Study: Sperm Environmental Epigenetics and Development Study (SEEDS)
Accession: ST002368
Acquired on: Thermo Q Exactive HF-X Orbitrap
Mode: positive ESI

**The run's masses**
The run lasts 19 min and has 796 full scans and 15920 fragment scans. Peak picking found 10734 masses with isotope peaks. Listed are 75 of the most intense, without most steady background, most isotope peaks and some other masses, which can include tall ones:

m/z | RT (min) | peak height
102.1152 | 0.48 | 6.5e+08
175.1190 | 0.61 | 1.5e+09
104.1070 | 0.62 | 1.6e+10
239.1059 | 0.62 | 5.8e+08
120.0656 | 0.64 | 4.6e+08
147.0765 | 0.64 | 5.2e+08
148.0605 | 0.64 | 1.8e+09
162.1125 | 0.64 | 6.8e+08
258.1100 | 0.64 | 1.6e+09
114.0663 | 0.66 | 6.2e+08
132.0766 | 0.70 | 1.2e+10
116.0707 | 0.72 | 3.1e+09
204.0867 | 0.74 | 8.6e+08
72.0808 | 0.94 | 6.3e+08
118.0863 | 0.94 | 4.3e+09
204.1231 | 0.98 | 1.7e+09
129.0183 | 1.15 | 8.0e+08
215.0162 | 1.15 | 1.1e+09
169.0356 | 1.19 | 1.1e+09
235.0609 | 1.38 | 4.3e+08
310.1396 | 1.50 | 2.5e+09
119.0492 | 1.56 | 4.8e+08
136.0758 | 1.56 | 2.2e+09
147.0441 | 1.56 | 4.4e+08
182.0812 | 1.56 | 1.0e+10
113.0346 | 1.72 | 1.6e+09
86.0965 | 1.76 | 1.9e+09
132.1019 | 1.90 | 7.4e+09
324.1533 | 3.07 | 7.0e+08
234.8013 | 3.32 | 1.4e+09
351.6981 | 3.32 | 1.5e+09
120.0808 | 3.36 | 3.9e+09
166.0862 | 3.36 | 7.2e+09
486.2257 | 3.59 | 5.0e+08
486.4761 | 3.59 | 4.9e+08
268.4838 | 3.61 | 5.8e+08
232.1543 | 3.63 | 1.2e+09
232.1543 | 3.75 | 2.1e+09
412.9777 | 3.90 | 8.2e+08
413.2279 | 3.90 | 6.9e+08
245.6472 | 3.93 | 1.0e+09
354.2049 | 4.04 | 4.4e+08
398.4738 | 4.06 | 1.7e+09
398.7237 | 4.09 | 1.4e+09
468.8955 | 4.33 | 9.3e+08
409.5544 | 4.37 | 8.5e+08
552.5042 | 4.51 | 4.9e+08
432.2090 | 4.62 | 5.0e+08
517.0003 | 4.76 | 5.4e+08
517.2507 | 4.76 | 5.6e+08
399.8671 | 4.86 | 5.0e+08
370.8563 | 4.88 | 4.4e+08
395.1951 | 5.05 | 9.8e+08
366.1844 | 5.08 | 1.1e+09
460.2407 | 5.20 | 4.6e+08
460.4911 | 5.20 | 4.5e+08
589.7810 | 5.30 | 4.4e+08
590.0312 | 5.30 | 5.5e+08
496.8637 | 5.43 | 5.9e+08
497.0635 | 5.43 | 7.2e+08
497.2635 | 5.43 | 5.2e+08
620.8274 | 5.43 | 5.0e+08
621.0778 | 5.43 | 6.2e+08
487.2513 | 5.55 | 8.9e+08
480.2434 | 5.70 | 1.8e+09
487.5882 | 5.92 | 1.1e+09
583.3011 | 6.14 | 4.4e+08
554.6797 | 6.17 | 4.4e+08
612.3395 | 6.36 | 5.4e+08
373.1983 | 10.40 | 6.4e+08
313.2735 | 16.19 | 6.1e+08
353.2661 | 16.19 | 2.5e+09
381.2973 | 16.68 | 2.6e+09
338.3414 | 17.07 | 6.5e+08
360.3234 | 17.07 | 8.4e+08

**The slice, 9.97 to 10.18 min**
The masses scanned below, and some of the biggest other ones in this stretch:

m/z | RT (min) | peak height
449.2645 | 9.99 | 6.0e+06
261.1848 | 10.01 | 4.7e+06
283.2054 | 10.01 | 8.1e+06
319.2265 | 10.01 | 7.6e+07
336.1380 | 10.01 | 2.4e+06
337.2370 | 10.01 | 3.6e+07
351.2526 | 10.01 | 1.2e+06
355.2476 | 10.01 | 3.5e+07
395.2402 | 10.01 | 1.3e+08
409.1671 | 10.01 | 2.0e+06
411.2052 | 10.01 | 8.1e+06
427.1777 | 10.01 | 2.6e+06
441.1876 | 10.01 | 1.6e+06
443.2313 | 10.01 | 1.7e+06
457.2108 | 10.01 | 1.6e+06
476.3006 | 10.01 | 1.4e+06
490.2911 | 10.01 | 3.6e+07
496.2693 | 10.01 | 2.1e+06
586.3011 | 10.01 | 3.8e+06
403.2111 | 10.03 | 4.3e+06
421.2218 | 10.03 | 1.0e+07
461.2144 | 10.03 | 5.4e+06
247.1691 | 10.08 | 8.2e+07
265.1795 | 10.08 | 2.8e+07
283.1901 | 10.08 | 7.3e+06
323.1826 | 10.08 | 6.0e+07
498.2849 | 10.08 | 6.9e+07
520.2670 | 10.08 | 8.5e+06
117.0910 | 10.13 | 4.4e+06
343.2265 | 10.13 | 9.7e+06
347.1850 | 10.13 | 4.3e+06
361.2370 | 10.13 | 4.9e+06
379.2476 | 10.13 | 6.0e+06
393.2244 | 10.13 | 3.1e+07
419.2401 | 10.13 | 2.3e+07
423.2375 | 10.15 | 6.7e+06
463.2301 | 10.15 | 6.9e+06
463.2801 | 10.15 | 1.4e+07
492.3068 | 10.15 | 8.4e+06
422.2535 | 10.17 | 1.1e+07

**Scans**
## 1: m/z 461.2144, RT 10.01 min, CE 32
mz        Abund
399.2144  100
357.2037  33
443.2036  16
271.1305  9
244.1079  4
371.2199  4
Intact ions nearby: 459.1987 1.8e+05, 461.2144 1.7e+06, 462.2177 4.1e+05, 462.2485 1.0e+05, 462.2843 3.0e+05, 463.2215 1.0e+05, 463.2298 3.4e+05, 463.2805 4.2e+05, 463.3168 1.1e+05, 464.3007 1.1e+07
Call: Likely formula C23H34O8 ([M+Na]+, ion C23H34NaO8+). (p = 0.78)

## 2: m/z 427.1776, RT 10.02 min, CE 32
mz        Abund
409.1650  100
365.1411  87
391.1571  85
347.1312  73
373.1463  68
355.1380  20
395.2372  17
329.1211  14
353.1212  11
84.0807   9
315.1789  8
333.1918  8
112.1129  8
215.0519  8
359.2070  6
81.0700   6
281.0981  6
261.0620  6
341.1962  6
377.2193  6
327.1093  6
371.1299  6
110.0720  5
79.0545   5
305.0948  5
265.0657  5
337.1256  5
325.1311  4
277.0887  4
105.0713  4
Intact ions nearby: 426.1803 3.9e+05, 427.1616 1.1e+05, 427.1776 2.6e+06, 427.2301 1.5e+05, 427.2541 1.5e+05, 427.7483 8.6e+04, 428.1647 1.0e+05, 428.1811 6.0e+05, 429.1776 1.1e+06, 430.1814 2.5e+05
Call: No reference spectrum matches. Formula: undetermined. Precursor loses 2 H2O to 391.1571, 3 H2O to 373.1463. Low-mass fragments fit 84.0807 C5H10N+, 81.0700 C6H9+.

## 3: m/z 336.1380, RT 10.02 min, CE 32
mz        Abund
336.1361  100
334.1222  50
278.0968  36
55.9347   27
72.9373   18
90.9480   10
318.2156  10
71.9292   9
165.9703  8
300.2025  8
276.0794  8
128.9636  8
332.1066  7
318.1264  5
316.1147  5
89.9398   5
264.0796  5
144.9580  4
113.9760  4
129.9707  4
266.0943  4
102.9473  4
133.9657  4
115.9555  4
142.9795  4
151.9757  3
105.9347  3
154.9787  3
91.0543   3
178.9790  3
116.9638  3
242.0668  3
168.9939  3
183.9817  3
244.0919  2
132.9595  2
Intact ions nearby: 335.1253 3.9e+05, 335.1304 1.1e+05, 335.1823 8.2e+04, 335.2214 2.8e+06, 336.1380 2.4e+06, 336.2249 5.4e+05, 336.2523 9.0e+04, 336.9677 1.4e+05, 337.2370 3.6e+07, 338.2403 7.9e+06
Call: Reads as iron adduct ion (FeC17H28O3+). (p = 0.90)

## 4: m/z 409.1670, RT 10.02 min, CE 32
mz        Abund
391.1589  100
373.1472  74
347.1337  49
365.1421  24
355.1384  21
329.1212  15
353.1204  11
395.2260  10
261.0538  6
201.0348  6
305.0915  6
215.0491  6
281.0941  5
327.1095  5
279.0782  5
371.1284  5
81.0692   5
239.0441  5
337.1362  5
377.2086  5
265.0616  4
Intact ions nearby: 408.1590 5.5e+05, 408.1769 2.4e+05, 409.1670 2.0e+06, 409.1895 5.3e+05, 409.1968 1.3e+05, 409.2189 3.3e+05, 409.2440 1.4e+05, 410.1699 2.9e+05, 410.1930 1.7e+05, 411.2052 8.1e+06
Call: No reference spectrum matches. Tentative formulas, best first: C19H23F2N4O4+ 0.24. Precursor loses 2 H2O to 373.1472.

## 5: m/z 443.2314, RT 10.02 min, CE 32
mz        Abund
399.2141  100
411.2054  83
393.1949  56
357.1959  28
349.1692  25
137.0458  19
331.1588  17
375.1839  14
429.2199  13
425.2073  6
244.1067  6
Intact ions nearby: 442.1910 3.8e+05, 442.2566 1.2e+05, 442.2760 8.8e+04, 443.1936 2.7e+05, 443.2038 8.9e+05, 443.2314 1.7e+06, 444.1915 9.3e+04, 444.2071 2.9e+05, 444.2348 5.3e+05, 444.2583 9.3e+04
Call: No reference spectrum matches. Formula: undetermined. Precursor loses CH4O to 411.2054. Low-mass fragments fit 137.0458 C5H5N4O+.

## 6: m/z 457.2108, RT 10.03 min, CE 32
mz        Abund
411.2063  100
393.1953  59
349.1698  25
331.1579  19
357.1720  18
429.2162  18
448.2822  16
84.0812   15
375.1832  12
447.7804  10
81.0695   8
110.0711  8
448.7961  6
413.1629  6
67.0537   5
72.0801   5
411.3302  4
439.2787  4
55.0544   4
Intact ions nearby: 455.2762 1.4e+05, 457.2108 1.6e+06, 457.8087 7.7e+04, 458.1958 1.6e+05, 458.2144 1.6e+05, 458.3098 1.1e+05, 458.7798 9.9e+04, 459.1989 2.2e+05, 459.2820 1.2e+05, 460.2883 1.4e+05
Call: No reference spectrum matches. Tentative formulas, best first: C28H29N2O4+ 0.10. Precursor loses CO to 429.2162, CH2O2 to 411.2063, CH2O2 + H2O to 393.1953. Low-mass fragments fit 110.0711 C5H8N3+, 84.0812 C5H10N+, 81.0695 C6H9+. Commonly read as 84.0812 (lysine or pipecolate immonium), though other structures fit.

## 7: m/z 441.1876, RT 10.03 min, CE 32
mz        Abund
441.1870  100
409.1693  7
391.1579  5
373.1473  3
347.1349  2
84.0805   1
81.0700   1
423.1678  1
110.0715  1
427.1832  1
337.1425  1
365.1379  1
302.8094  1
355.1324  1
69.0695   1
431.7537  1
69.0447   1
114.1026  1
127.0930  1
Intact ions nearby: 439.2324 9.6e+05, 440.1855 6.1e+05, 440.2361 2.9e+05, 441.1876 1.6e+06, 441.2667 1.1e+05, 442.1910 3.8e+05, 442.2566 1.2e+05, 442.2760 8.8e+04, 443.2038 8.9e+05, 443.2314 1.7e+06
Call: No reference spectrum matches. Formula: undetermined. Low-mass fragments fit 110.0715 C5H8N3+, 84.0805 C5H10N+, 81.0700 C6H9+, 69.0695 C5H9+, 69.0447 C3H5N2+. Commonly read as 84.0805 (lysine or pipecolate immonium), though other structures fit.

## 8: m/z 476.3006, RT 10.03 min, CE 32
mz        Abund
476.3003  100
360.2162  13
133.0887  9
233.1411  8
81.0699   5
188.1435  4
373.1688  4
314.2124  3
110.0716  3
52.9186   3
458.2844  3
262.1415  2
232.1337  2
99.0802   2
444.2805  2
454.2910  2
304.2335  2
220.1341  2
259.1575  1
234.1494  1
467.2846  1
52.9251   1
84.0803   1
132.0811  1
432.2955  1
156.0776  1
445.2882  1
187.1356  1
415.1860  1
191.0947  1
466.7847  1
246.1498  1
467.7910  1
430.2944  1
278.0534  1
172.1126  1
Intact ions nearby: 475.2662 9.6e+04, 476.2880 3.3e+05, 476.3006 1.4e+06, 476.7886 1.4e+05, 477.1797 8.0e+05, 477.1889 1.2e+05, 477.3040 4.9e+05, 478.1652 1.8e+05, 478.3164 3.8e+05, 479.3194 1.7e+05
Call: Tentative composition C27H42NO6+. (p = 0.63)

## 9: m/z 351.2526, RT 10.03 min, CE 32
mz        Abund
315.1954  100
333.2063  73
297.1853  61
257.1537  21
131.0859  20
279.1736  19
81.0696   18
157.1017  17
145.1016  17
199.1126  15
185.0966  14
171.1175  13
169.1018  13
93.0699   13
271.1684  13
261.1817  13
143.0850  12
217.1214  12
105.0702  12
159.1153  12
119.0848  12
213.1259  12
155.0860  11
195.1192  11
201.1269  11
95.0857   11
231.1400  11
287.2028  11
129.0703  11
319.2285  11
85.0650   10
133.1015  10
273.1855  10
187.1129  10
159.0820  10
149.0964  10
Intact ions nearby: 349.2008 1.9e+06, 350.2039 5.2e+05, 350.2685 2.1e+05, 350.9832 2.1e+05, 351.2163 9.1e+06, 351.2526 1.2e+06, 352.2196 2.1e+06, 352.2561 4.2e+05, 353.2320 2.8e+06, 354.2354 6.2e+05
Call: Tentative composition C21H35O4+. This ion alone may not settle the call. Some main peaks are unassigned, so the spectrum may be mixed. The spectrum may be mixed.

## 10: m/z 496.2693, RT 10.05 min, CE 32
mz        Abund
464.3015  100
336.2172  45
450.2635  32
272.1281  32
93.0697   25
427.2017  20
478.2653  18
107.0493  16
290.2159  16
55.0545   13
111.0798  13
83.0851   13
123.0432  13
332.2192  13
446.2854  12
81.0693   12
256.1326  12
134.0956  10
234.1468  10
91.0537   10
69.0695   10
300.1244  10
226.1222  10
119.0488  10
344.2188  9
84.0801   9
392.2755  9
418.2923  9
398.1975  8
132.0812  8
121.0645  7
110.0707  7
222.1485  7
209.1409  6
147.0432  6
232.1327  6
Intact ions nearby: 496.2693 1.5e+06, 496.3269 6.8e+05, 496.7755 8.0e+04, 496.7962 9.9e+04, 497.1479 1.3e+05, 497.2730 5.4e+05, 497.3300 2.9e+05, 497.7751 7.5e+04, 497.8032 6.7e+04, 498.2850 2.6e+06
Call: Likely formula C29H37NO6 ([M+H]+, ion C29H38NO6+). This scan alone may not settle the call. (p = 0.71)

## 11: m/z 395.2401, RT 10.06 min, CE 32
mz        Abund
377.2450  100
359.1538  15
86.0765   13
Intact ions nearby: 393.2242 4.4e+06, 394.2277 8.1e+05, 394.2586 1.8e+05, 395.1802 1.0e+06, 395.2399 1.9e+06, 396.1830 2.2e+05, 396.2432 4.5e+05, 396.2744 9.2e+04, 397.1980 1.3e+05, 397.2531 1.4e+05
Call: Tentative composition C20H36NaO6+. This scan alone may not settle the call.

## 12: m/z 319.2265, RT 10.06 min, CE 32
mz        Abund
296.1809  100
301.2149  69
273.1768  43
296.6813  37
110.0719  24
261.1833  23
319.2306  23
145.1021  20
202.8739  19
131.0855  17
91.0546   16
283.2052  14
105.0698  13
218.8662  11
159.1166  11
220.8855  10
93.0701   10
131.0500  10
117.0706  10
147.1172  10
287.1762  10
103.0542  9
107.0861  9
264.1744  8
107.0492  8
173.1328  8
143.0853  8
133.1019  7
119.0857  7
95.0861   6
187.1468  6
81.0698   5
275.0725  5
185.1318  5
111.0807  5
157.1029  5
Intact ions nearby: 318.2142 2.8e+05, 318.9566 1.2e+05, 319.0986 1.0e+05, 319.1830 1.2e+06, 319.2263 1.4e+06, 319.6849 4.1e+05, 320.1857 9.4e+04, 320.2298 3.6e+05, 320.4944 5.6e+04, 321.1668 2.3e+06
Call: Tentative composition C20H31O3+. The spectrum may be mixed.

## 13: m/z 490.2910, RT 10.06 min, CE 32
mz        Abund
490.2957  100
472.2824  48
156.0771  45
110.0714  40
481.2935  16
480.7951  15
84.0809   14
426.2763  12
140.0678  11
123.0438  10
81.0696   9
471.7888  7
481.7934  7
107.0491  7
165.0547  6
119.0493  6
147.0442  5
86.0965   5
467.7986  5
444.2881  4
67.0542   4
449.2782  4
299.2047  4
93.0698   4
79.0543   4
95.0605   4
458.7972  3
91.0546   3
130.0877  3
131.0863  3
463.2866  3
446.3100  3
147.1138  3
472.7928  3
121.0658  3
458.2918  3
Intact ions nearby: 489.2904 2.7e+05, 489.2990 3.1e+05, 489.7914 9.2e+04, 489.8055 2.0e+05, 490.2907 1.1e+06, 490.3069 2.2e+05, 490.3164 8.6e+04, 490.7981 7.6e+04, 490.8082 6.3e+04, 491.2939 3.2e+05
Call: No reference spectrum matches. Tentative formulas, best first: C26H40N3O6+ 0.84. The first would be C26H39N3O6 as [M+H]+. Precursor loses CH2O2 + H2O to 426.2763. Low-mass fragments fit 156.0771 C6H10N3O2+, 123.0438 C7H7O2+, 110.0714 C5H8N3+, 84.0809 C5H10N+, 81.0696 C6H9+. Commonly read as 110.0714 (histidine immonium), 84.0809 (lysine or pipecolate immonium), though other structures fit.

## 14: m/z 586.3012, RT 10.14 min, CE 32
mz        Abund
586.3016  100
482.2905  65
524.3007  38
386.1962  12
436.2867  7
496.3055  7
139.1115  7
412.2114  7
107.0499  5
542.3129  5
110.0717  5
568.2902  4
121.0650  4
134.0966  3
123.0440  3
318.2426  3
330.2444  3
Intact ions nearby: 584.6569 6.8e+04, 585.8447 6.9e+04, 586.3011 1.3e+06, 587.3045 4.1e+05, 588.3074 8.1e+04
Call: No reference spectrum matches. Formula: undetermined. Low-mass fragments fit 139.1115 C9H15O+, 134.0966 C9H12N+, 123.0440 C7H7O2+, 121.0650 C8H9O+, 110.0717 C5H8N3+.

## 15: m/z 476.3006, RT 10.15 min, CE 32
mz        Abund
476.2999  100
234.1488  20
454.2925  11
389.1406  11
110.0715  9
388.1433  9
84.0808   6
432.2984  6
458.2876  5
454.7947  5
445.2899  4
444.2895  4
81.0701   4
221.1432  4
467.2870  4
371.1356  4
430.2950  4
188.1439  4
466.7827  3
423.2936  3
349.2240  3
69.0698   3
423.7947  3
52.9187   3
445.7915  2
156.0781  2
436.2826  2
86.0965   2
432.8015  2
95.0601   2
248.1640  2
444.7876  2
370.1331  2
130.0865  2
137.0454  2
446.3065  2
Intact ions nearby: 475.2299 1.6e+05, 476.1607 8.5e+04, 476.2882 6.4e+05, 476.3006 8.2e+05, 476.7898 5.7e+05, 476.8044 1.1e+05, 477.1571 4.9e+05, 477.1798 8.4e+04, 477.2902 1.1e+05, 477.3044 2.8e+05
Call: Tentative composition C27H42NO6+. The spectrum may be mixed.

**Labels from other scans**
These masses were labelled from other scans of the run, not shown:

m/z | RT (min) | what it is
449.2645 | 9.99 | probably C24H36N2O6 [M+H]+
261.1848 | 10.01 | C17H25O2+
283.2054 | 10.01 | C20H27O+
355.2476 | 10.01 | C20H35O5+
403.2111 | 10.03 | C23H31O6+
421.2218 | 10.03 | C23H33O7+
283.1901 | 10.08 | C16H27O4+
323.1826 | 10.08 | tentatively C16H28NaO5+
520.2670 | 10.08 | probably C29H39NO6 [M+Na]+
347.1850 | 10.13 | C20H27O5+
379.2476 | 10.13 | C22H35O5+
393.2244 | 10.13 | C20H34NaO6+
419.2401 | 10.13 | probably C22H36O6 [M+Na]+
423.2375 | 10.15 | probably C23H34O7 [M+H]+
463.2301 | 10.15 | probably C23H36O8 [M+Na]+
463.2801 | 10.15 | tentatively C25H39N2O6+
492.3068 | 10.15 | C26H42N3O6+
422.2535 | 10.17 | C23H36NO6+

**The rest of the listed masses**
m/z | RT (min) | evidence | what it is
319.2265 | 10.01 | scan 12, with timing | probably [M+H-2H2O]+ of the molecule that gives 355.2476 (C20H34O5)
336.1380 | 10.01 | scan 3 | probably an iron adduct ion
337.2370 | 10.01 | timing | probably [M+H-H2O]+ of the molecule that gives 355.2476 (C20H34O5)
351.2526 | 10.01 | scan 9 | tentatively C21H35O4+ (the spectrum may be mixed)
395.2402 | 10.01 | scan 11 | tentatively C20H36NaO6+
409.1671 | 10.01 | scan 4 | unassigned
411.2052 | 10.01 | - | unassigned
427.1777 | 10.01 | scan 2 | unassigned
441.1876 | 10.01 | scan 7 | unassigned
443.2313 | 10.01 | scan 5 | unassigned
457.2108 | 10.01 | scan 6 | unassigned
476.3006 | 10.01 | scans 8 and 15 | tentatively C27H42NO6+
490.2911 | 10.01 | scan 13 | unassigned
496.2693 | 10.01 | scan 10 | probably C29H37NO6 [M+H]+
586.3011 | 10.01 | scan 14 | unassigned
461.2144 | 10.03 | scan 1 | probably C23H34O8 [M+Na]+
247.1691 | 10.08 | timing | probably [M+H-2H2O]+ of the molecule that gives 283.1901 (C16H26O4)
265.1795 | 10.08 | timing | probably [M+H-H2O]+ of the molecule that gives 283.1901 (C16H26O4)
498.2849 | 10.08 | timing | probably [M+H]+ of the molecule that gives 520.2670 (C29H39NO6)
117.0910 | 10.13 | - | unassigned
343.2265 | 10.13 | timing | probably [M+H-2H2O]+ of the molecule that gives 379.2476 (C22H34O5)
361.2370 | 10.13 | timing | probably [M+H-H2O]+ of the molecule that gives 379.2476 (C22H34O5)

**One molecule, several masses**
- At 10.01 min, 3 masses probably come from one molecule, C20H34O5: 355.2476 [M+H]+, 337.2370 [M+H-H2O]+ and 319.2265 [M+H-2H2O]+.
- At 10.08 min, 2 masses probably come from one molecule, C29H39NO6: 520.2670 [M+Na]+ and 498.2849 [M+H]+.
- At 10.08 min, 3 masses probably come from one molecule, C16H26O4: 283.1901 [M+H]+, 265.1795 [M+H-H2O]+ and 247.1691 [M+H-2H2O]+.
- At 10.13 min, 3 masses probably come from one molecule, C22H34O5: 379.2476 [M+H]+, 361.2370 [M+H-H2O]+ and 343.2265 [M+H-2H2O]+.